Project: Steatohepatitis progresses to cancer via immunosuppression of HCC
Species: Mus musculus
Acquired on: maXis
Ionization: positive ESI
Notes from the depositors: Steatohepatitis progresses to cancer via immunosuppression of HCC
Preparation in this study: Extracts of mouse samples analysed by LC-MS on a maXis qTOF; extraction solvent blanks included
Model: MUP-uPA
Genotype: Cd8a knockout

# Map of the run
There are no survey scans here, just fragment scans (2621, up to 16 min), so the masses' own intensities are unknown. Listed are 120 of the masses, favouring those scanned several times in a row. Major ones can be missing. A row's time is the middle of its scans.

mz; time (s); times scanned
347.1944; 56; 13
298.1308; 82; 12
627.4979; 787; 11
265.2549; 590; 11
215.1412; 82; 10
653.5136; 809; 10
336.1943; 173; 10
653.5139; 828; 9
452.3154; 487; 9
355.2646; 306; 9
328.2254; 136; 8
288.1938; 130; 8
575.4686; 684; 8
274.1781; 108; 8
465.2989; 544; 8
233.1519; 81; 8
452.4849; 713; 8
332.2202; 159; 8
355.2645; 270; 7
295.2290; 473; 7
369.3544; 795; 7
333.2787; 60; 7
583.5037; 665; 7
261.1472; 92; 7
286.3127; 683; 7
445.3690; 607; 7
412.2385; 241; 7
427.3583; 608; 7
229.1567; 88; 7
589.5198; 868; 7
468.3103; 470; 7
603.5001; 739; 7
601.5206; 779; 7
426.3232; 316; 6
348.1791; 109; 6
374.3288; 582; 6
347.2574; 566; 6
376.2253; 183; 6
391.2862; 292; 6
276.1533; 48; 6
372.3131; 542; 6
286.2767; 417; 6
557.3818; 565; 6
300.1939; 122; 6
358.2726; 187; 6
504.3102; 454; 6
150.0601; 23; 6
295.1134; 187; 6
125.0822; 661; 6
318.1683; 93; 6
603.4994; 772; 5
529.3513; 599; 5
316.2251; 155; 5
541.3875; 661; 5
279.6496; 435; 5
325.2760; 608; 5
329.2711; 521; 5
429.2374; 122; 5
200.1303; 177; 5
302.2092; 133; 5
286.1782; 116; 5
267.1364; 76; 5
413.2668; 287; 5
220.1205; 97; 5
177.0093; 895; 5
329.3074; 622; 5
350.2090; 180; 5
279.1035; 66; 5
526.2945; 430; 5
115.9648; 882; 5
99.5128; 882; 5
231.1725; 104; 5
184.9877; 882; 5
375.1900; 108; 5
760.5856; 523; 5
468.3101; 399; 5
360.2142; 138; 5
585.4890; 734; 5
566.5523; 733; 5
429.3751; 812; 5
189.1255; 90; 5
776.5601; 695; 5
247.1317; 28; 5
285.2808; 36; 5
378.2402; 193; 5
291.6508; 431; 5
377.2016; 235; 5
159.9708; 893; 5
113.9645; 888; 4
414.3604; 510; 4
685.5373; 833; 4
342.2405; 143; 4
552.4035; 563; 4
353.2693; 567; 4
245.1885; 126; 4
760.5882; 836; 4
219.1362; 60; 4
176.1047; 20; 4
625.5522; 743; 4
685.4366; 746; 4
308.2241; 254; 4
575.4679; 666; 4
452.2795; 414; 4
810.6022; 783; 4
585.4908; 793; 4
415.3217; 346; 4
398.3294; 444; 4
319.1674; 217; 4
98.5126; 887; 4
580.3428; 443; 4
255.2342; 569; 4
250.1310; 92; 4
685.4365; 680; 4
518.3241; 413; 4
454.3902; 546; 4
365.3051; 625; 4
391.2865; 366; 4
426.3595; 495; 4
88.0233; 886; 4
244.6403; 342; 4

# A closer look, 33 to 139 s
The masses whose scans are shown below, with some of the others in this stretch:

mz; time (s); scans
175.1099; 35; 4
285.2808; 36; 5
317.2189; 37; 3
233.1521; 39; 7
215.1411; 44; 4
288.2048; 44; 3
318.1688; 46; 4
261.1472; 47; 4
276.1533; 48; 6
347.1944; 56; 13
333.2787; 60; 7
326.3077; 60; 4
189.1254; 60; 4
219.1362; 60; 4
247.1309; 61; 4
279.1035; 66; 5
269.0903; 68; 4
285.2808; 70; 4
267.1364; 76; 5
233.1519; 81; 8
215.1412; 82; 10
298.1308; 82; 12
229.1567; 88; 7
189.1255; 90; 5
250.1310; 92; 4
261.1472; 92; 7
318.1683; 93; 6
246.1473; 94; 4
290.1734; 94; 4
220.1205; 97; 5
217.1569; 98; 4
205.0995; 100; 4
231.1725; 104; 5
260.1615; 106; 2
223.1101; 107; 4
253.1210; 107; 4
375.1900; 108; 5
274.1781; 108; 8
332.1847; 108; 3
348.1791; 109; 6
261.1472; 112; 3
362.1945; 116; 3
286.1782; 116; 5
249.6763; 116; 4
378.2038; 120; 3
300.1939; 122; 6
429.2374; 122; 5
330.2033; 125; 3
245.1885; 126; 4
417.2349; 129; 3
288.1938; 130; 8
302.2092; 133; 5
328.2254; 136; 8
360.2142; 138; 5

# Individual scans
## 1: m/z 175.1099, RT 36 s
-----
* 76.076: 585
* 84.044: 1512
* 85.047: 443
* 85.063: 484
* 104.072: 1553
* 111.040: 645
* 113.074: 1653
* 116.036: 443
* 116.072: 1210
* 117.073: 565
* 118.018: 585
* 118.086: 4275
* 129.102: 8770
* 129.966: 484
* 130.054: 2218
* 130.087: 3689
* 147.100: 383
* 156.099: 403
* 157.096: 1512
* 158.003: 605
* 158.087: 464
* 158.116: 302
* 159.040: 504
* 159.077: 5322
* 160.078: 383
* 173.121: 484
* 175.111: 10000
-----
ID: Candidate ion formulas, none certain: C7H15N2O3+, score 0.76. If right, neutral C7H14N2O3, [M+H]+. Assuming C7H15N2O3+: fragment formulas: 159.077 C6H11N2O3+, 130.087 C6H12NO2+, 129.102 C6H13N2O+, 118.086 C5H12NO2+, 116.072 C5H10NO2+, 116.036 C4H6NO3+, 104.072 C4H10NO2+, 84.044 C4H6NO+, 76.076 C3H10NO+.

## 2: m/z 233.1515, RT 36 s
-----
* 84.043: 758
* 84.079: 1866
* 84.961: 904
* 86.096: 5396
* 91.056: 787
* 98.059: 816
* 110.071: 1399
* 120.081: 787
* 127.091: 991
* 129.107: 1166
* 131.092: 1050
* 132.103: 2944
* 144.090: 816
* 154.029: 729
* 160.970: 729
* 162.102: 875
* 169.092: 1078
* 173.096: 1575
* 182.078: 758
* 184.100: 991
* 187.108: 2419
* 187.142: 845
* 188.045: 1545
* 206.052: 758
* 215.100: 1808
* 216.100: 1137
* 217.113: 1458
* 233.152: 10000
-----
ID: Ion formula probably C10H21N2O4+. A better scan would help confirm this.

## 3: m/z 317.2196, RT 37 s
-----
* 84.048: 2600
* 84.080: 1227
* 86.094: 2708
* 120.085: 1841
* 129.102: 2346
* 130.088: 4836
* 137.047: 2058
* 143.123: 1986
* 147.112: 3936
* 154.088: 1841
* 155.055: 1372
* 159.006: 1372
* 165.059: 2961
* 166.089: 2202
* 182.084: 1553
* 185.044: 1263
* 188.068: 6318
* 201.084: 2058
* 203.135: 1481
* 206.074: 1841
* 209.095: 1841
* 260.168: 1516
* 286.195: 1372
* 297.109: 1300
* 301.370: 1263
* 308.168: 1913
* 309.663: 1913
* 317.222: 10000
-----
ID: Small ions: 154.088 C8H12NO2+, 84.080 C5H10N+.

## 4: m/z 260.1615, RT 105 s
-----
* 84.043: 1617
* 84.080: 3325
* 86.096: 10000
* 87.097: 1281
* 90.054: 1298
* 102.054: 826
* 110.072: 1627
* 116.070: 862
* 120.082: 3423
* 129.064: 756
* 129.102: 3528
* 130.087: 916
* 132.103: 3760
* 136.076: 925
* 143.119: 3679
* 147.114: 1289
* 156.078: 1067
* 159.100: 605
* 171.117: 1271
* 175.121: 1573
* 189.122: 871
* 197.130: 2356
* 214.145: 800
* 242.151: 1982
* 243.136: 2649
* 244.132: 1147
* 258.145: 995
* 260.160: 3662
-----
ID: Likely formula C11H21N3O4 ([M+H]+, ion C11H22N3O4+). (p = 0.92). Class: Carboxylic acids and derivatives.
Peak formulas, by exact mass: 260.160 precursor; 243.136 C11H19N2O4+; 242.151 C11H20N3O3+; 197.130 C10H17N2O2+; 147.114 C6H15N2O2+; 143.119 C7H15N2O+; 136.076 C8H10NO+; 132.103 C6H14NO2+; 130.087 C6H12NO2+; 129.102 C6H13N2O+; 120.082 C8H10N+; 116.070 C5H10NO2+; 110.072 C5H8N3+; 102.054 C4H8NO2+; 90.054 C3H8NO2+; 86.096 C5H12N+; 84.080 C5H10N+
Chance of each structure for C11H21N3O4 [M+H]+: Gly-Ile-Ala, CCC(C)C(NC(=O)CN)C(=O)NC(C)C(=O)O 0.09; Gly-Ala-Ile, CCC(C)C(NC(=O)C(C)NC(=O)CN)C(=O)O 0.06; Ala-Gly-Ile, CCC(C)C(NC(=O)CNC(=O)C(C)N)C(=O)O 0.04; Gly-Leu-Ala, CC(C)CC(NC(=O)CN)C(=O)NC(C)C(=O)O 0.03; something else 0.78

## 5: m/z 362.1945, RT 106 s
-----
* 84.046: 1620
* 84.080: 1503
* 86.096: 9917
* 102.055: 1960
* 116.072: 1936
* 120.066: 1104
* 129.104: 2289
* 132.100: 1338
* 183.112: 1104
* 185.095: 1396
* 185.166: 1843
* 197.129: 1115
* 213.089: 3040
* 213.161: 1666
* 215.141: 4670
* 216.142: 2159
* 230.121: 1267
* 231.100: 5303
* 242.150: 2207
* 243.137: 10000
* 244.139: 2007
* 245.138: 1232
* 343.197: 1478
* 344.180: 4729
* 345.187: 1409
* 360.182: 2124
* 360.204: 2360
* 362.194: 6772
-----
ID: Likely formula C15H27N3O7 ([M+H]+, ion C15H28N3O7+). (p = 0.96).
Peak formulas, by exact mass: 362.194 precursor; 344.180 C15H26N3O6+; 245.138 C12H21O5+; 242.150 C11H20N3O3+; 231.100 C9H15N2O5+; 215.141 C10H19N2O3+; 213.161 C11H21N2O2+; 213.089 C9H13N2O4+; 197.129 C10H17N2O2+; 185.166 C10H21N2O+; 183.112 C9H15N2O2+; 120.066 C4H10NO3+; 116.072 C5H10NO2+; 102.055 C4H8NO2+; 86.096 C5H12N+; 84.080 C5H10N+; 84.046 C4H6NO+

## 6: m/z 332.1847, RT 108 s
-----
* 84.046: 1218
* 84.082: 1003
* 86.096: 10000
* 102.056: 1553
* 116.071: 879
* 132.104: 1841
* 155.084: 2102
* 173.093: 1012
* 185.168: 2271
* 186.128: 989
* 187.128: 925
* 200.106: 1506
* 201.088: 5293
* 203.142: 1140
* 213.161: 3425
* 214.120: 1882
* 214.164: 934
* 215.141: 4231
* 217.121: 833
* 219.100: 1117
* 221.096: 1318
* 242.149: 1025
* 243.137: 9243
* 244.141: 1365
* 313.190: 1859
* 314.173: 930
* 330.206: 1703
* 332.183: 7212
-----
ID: Likely formula C14H25N3O6 ([M+H]+, ion C14H26N3O6+). (p = 0.97).
Peak formulas, by exact mass: 332.183 precursor; 314.173 C14H24N3O5+; 242.149 C11H20N3O3+; 219.100 C8H15N2O5+; 215.141 C10H19N2O3+; 214.120 C9H16N3O3+; 213.161 C11H21N2O2+; 201.088 C8H13N2O4+; 200.106 C13H14NO+; 186.128 C13H16N+; 173.093 C7H13N2O3+; 132.104 C6H14NO2+; 116.071 C5H10NO2+; 102.056 C4H8NO2+; 86.096 C5H12N+; 84.082 C5H10N+

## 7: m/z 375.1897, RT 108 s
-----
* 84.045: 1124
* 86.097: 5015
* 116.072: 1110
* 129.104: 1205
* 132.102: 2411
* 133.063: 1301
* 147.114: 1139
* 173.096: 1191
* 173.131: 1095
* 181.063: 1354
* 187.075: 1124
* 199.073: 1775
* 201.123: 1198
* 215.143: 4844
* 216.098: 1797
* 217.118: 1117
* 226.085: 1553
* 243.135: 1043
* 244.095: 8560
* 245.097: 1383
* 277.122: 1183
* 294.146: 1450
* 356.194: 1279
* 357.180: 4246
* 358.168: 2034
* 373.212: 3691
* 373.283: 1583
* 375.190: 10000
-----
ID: Likely formula C15H26N4O7 ([M+H]+, ion C15H27N4O7+). (p = 0.96).
Peak formulas, by exact mass: 375.190 precursor; 357.180 C15H25N4O6+; 294.146 C14H20N3O4+; 277.122 C14H17N2O4+; 244.095 C9H14N3O5+; 243.135 C11H19N2O4+; 217.118 C9H17N2O4+; 216.098 C8H14N3O4+; 201.123 C9H17N2O3+; 199.073 C8H11N2O4+; 181.063 C8H9N2O3+; 173.096 C12H13O+; 147.114 C6H15N2O2+; 133.063 C4H9N2O3+; 132.102 C6H14NO2+; 129.104 C6H13N2O+; 116.072 C5H10NO2+; 86.097 C5H12N+; 84.045 C4H6NO+

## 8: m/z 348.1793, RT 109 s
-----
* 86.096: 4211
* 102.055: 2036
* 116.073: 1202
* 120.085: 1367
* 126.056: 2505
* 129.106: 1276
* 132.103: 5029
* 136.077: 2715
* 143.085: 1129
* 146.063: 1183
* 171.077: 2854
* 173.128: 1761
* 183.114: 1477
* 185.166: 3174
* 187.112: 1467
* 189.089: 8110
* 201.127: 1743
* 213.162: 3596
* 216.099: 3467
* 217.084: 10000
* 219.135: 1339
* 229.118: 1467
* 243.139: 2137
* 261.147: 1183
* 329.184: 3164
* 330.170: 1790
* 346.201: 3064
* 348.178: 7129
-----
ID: Likely formula C14H25N3O7 ([M+H]+, ion C14H26N3O7+). (p = 0.97).
Peak formulas, by exact mass: 348.178 precursor; 330.170 C14H24N3O6+; 229.118 C10H17N2O4+; 219.135 C9H19N2O4+; 217.084 C8H13N2O5+; 216.099 C8H14N3O4+; 213.162 C11H21N2O2+; 189.089 C7H13N2O4+; 187.112 C13H15O+; 185.166 C10H21N2O+; 183.114 C9H15N2O2+; 173.128 C8H17N2O2+; 171.077 C7H11N2O3+; 143.085 C11H11+; 136.077 C8H10NO+; 132.103 C6H14NO2+; 126.056 C6H8NO2+; 102.055 C4H8NO2+; 86.096 C5H12N+

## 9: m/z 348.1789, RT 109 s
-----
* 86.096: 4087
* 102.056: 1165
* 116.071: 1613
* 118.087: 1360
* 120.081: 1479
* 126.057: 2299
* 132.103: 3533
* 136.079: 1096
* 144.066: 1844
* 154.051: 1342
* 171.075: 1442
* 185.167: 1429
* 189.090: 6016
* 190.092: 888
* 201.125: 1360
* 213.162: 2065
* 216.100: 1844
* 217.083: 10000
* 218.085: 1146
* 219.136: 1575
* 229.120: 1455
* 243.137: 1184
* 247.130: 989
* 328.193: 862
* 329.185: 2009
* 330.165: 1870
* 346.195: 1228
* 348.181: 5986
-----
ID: Likely formula C14H25N3O7 ([M+H]+, ion C14H26N3O7+). (p = 0.97).
Peak formulas, by exact mass: 348.181 precursor; 330.165 C14H24N3O6+; 247.130 C10H19N2O5+; 243.137 C11H19N2O4+; 229.120 C10H17N2O4+; 219.136 C9H19N2O4+; 217.083 C8H13N2O5+; 213.162 C11H21N2O2+; 201.125 C9H17N2O3+; 154.051 C7H8NO3+; 144.066 C6H10NO3+; 132.103 C6H14NO2+; 126.057 C6H8NO2+; 120.081 C8H10N+; 118.087 C5H12NO2+; 116.071 C5H10NO2+; 102.056 C4H8NO2+; 86.096 C5H12N+

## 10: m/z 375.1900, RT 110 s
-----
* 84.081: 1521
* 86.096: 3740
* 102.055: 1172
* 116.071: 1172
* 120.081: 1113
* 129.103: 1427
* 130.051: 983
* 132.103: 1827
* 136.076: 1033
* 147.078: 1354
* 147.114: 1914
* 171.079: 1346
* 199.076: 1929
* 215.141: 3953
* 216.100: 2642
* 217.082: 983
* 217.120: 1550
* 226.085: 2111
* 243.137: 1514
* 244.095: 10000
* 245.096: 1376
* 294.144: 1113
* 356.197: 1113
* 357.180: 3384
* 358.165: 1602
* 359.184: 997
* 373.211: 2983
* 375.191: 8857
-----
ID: Likely formula C15H26N4O7 ([M+H]+, ion C15H27N4O7+). (p = 0.94).
Peak formulas, by exact mass: 375.191 precursor; 358.165 C15H24N3O7+; 357.180 C15H25N4O6+; 217.120 C9H17N2O4+; 217.082 C8H13N2O5+; 215.141 C10H19N2O3+; 199.076 C13H11O2+; 171.079 C7H11N2O3+; 147.114 C6H15N2O2+; 147.078 C5H11N2O3+; 136.076 C8H10NO+; 132.103 C6H14NO2+; 130.051 C5H8NO3+; 129.103 C6H13N2O+; 120.081 C8H10N+; 116.071 C5H10NO2+; 102.055 C4H8NO2+; 86.096 C5H12N+; 84.081 C5H10N+

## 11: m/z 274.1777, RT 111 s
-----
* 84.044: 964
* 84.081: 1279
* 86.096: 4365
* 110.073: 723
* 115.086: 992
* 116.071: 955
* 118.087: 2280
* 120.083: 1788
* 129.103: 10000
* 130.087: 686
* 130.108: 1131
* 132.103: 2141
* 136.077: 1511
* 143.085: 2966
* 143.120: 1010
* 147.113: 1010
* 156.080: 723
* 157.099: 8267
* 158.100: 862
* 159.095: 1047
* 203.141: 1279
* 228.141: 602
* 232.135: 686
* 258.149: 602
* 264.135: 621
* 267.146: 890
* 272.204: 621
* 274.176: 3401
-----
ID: Likely formula C12H23N3O4 ([M+H]+, ion C12H24N3O4+). (p = 0.97).
Peak formulas, by exact mass: 274.176 precursor; 203.141 C9H19N2O3+; 157.099 C7H13N2O2+; 147.113 C6H15N2O2+; 143.120 C7H15N2O+; 143.085 C11H11+; 136.077 C8H10NO+; 132.103 C6H14NO2+; 130.087 C6H12NO2+; 129.103 C6H13N2O+; 118.087 C5H12NO2+; 116.071 C5H10NO2+; 115.086 C5H11N2O+; 110.073 C5H8N3+; 86.096 C5H12N+; 84.081 C5H10N+; 84.044 C4H6NO+

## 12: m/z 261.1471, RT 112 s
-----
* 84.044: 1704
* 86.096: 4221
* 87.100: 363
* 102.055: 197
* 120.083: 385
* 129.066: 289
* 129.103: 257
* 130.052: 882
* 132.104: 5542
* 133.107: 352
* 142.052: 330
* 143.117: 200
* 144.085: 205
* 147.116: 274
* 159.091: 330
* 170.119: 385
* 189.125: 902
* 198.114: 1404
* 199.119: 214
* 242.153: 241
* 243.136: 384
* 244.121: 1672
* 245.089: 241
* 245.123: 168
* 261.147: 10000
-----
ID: C11H20N2O5, [M+H]+: gamma-Glutamylleucine or an isomer (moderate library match). CC(C)CC(NC(=O)CCC(N)C(=O)O)C(=O)O.
Peak formulas, by exact mass: 261.147 precursor; 243.136 C11H19N2O4+; 198.114 C10H16NO3+; 170.119 C9H16NO2+; 132.104 C6H14NO2+; 130.052 C5H8NO3+; 102.055 C4H8NO2+; 86.096 C5H12N+; 84.044 C4H6NO+

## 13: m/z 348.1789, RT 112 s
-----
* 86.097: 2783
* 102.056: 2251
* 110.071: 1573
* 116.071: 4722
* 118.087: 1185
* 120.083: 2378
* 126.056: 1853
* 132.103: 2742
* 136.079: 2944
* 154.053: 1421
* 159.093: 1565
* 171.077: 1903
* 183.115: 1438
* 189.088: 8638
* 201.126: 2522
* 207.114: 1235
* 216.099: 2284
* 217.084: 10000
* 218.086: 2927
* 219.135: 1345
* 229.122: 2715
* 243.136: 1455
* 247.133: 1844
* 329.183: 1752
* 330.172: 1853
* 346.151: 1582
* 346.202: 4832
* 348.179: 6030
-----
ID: Likely formula C14H25N3O7 ([M+H]+, ion C14H26N3O7+). (p = 0.96).
Peak formulas, by exact mass: 348.179 precursor; 243.136 C11H19N2O4+; 219.135 C9H19N2O4+; 217.084 C8H13N2O5+; 216.099 C8H14N3O4+; 207.114 C11H15N2O2+; 189.088 C7H13N2O4+; 171.077 C7H11N2O3+; 159.093 C10H11N2+; 132.103 C6H14NO2+; 126.056 C6H8NO2+; 120.083 C8H10N+; 118.087 C5H12NO2+; 116.071 C5H10NO2+; 110.071 C5H8N3+; 102.056 C4H8NO2+; 86.097 C5H12N+

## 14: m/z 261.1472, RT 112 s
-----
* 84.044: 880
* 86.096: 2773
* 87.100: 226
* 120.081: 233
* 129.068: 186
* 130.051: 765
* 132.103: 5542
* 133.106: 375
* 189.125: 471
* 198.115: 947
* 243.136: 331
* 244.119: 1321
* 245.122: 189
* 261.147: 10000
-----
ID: Composition C11H21N2O5+; not identified further. (p = 1.00). Class: Carboxylic acids and derivatives.
Peak formulas, by exact mass: 261.147 precursor; 244.119 C11H18NO5+; 243.136 C11H19N2O4+; 189.125 C8H17N2O3+; 132.103 C6H14NO2+; 130.051 C5H8NO3+; 120.081 C8H10N+; 86.096 C5H12N+; 84.044 C4H6NO+

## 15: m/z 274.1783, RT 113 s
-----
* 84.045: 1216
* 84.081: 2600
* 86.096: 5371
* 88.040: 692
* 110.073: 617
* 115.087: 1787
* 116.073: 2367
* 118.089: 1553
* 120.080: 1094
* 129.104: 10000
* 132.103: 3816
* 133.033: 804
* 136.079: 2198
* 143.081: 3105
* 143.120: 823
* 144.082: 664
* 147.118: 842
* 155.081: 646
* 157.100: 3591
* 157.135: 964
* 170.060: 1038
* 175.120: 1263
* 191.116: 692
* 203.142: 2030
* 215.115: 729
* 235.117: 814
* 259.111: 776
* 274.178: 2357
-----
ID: Likely formula C12H23N3O4 ([M+H]+, ion C12H24N3O4+). (p = 0.96).
Peak formulas, by exact mass: 274.178 precursor; 157.135 C8H17N2O+; 155.081 C7H11N2O2+; 147.118 C11H15+; 143.120 C7H15N2O+; 143.081 C6H11N2O2+; 132.103 C6H14NO2+; 129.104 C6H13N2O+; 120.080 C8H10N+; 115.087 C5H11N2O+; 88.040 C3H6NO2+; 86.096 C5H12N+; 84.081 C5H10N+; 84.045 C4H6NO+

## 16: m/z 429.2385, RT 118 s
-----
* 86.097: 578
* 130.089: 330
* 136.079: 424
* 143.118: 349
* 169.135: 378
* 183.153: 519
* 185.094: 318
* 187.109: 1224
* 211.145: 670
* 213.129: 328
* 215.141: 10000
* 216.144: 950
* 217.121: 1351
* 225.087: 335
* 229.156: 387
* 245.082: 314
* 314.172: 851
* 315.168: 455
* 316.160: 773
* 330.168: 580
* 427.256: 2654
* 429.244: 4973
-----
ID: Likely formula C19H32N4O7 ([M+H]+, ion C19H33N4O7+). (p = 0.94).
Peak formulas, by exact mass: 330.168 C14H24N3O6+; 315.168 C13H23N4O5+; 314.172 C14H24N3O5+; 215.141 C10H19N2O3+; 211.145 C11H19N2O2+; 187.109 C8H15N2O3+; 86.097 C5H12N+

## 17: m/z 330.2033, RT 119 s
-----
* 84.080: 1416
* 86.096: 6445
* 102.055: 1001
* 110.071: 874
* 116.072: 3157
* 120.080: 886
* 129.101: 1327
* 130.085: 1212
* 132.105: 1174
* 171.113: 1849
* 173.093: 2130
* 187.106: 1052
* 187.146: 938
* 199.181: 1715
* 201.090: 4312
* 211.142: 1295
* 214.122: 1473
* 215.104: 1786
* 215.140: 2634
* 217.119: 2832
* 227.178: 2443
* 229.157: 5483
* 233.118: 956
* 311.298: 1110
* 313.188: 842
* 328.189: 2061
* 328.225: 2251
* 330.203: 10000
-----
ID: Likely formula C15H27N3O5 ([M+H]+, ion C15H28N3O5+). (p = 0.96). Class: Carboxylic acids and derivatives.
Peak formulas, by exact mass: 330.203 precursor; 233.118 C14H17O3+; 229.157 C11H21N2O3+; 227.178 C12H23N2O2+; 217.119 C9H17N2O4+; 215.140 C10H19N2O3+; 215.104 C9H15N2O4+; 214.122 C14H16NO+; 199.181 C11H23N2O+; 187.146 C9H19N2O2+; 173.093 C7H13N2O3+; 171.113 C8H15N2O2+; 130.085 C6H12NO2+; 129.101 C6H13N2O+; 120.080 C8H10N+; 116.072 C5H10NO2+; 110.071 C5H8N3+; 102.055 C4H8NO2+; 86.096 C5H12N+; 84.080 C5H10N+

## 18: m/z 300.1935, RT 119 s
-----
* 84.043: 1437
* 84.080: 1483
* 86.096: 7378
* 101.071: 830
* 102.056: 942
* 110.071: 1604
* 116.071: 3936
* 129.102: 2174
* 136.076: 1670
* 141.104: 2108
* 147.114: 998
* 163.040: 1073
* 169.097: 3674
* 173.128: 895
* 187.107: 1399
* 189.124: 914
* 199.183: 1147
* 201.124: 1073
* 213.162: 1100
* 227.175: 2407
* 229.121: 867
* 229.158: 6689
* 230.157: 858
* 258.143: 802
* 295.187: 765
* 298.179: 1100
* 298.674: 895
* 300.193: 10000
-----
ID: Likely formula C14H25N3O4 ([M+H]+, ion C14H26N3O4+). (p = 0.93).
Peak formulas, by exact mass: 300.193 precursor; 227.175 C12H23N2O2+; 213.162 C11H21N2O2+; 201.124 C9H17N2O3+; 199.183 C11H23N2O+; 189.124 C8H17N2O3+; 187.107 C8H15N2O3+; 173.128 C8H17N2O2+; 169.097 C8H13N2O2+; 163.040 C9H7O3+; 147.114 C6H15N2O2+; 136.076 C8H10NO+; 129.102 C6H13N2O+; 116.071 C5H10NO2+; 110.071 C5H8N3+; 102.056 C4H8NO2+; 101.071 C4H9N2O+; 86.096 C5H12N+; 84.080 C5H10N+; 84.043 C4H6NO+

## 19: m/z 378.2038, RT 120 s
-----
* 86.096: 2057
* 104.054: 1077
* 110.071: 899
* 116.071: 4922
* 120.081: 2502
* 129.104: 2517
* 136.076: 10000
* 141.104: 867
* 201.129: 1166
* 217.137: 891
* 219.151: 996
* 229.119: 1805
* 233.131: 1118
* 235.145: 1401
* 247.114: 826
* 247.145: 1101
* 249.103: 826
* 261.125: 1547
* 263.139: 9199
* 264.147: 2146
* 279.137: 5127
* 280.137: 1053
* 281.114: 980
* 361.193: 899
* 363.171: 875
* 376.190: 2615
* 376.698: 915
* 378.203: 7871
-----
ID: Likely formula C19H27N3O5 ([M+H]+, ion C19H28N3O5+). (p = 0.94). Class: Carboxylic acids and derivatives.
Peak formulas, by exact mass: 378.203 precursor; 281.114 C13H17N2O5+; 279.137 C14H19N2O4+; 263.139 C14H19N2O3+; 261.125 C14H17N2O3+; 249.103 C16H13N2O+; 247.145 C14H19N2O2+; 247.114 C18H15O+; 235.145 C13H19N2O2+; 233.131 C13H17N2O2+; 229.119 C10H17N2O4+; 219.151 C13H19N2O+; 201.129 C14H17O+; 141.104 C7H13N2O+; 136.076 C8H10NO+; 120.081 C8H10N+; 116.071 C5H10NO2+; 110.071 C5H8N3+; 86.096 C5H12N+
Chance of each structure for C19H27N3O5 [M+H]+: Val-Tyr-Pro, CC(C)C(N)C(=O)NC(Cc1ccc(O)cc1)C(=O)N1CCCC1C(=O)O 0.13; Tyr-Val-Pro, CC(C)C(NC(=O)C(N)Cc1ccc(O)cc1)C(=O)N1CCCC1C(=O)O 0.04; something else 0.83

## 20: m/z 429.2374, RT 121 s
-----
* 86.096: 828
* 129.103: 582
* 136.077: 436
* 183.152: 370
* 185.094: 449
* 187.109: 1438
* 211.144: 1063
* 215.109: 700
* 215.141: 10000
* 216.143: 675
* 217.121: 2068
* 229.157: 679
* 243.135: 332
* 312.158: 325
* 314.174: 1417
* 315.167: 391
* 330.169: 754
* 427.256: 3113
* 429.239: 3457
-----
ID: Likely formula C19H32N4O7 ([M+H]+, ion C19H33N4O7+). (p = 0.95).
Peak formulas, by exact mass: 429.239 precursor; 330.169 C14H24N3O6+; 314.174 C14H24N3O5+; 215.141 C10H19N2O3+; 211.144 C11H19N2O2+; 187.109 C8H15N2O3+; 185.094 C8H13N2O3+; 136.077 C8H10NO+; 129.103 C6H13N2O+; 86.096 C5H12N+

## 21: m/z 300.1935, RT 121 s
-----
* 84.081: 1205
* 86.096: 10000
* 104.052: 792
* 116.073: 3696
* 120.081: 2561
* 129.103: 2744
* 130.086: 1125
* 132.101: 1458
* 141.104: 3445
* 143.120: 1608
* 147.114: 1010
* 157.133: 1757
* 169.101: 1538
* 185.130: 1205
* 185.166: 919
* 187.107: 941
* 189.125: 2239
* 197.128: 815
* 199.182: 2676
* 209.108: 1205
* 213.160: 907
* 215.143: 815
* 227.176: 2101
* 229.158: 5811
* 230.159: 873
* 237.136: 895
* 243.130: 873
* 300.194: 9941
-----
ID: Likely formula C14H25N3O4 ([M+H]+, ion C14H26N3O4+). (p = 0.95).
Peak formulas, by exact mass: 300.194 precursor; 227.176 C12H23N2O2+; 213.160 C11H21N2O2+; 199.182 C11H23N2O+; 197.128 C10H17N2O2+; 189.125 C8H17N2O3+; 187.107 C8H15N2O3+; 185.166 C10H21N2O+; 185.130 C9H17N2O2+; 169.101 C13H13+; 157.133 C8H17N2O+; 147.114 C6H15N2O2+; 141.104 C7H13N2O+; 130.086 C6H12NO2+; 129.103 C6H13N2O+; 120.081 C8H10N+; 86.096 C5H12N+; 84.081 C5H10N+

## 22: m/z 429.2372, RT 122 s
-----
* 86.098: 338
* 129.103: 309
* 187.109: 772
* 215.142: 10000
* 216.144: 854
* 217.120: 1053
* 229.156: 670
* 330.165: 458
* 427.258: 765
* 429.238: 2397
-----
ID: Likely formula C19H32N4O7 ([M+H]+, ion C19H33N4O7+). (p = 0.94).
Peak formulas, by exact mass: 429.238 precursor; 330.165 C14H24N3O6+; 229.156 C11H21N2O3+; 217.120 C9H17N2O4+; 215.142 C10H19N2O3+; 187.109 C8H15N2O3+
Chance of each structure for C19H32N4O7 [M+H]+: CC(C)C(N)C(=O)NC(CC(=O)O)C(=O)N1CCCC1C(=O)NC(C(=O)O)C(C)C (in silico) 0.06; CC(C)C(NC(=O)C1CCCN1C(=O)C(NC(=O)C(N)CC(=O)O)C(C)C)C(=O)O (in silico) 0.06; something else 0.88

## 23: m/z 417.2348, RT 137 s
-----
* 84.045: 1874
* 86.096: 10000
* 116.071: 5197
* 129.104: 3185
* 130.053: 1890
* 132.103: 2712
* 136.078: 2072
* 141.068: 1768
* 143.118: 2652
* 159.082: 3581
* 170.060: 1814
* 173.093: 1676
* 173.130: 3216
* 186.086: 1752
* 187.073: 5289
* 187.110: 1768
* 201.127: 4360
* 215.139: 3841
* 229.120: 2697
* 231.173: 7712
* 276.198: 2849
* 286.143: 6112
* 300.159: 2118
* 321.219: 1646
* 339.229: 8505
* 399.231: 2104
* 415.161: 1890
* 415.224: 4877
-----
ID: Small ions: 129.104 C6H13N2O+, 116.071 C5H10NO2+, 86.096 C5H12N+, 84.045 C4H6NO+.

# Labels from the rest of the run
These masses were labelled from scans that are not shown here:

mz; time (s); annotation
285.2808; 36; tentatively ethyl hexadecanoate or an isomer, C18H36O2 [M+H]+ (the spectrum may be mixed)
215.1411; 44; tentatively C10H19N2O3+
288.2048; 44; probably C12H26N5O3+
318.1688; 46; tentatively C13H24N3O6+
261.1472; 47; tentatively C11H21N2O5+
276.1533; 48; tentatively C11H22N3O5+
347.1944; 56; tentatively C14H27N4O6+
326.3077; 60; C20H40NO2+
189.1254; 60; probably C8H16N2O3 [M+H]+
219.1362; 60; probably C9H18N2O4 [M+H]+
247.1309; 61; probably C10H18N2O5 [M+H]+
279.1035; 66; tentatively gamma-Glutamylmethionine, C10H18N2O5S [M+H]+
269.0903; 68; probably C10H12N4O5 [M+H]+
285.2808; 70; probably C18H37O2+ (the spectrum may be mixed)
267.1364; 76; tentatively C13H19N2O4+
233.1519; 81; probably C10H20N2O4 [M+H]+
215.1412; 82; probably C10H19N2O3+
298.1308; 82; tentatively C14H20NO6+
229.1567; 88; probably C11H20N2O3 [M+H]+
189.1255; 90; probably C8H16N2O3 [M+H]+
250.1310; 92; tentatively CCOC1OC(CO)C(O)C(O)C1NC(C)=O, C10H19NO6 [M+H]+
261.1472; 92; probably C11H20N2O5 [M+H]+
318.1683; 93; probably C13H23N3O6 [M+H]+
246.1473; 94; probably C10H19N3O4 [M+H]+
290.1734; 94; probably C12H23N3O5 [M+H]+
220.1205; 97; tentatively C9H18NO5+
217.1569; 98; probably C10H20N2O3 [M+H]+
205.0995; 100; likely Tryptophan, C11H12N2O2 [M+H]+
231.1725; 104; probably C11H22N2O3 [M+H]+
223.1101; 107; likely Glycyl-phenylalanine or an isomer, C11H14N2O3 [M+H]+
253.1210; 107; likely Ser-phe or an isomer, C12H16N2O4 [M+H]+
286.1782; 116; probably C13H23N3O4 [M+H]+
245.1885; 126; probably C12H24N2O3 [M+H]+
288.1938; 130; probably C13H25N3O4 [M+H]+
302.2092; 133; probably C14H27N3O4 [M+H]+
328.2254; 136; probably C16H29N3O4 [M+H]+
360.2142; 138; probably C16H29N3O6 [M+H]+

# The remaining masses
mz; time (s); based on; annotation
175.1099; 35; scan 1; no label
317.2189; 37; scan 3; no label
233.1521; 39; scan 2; tentatively C10H21N2O4+
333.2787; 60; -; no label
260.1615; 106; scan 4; probably C11H21N3O4 [M+H]+
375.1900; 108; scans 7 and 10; probably C15H26N4O7 [M+H]+
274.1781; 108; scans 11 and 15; probably C12H23N3O4 [M+H]+
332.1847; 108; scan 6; probably C14H25N3O6 [M+H]+
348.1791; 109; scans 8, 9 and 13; probably C14H25N3O7 [M+H]+
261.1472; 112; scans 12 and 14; tentatively gamma-Glutamylleucine or an isomer, C11H20N2O5 [M+H]+
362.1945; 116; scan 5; probably C15H27N3O7 [M+H]+
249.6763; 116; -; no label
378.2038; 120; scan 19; probably C19H27N3O5 [M+H]+
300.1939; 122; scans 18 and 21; probably C14H25N3O4 [M+H]+
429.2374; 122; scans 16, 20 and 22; probably C19H32N4O7 [M+H]+
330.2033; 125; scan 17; probably C15H27N3O5 [M+H]+
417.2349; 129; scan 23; no label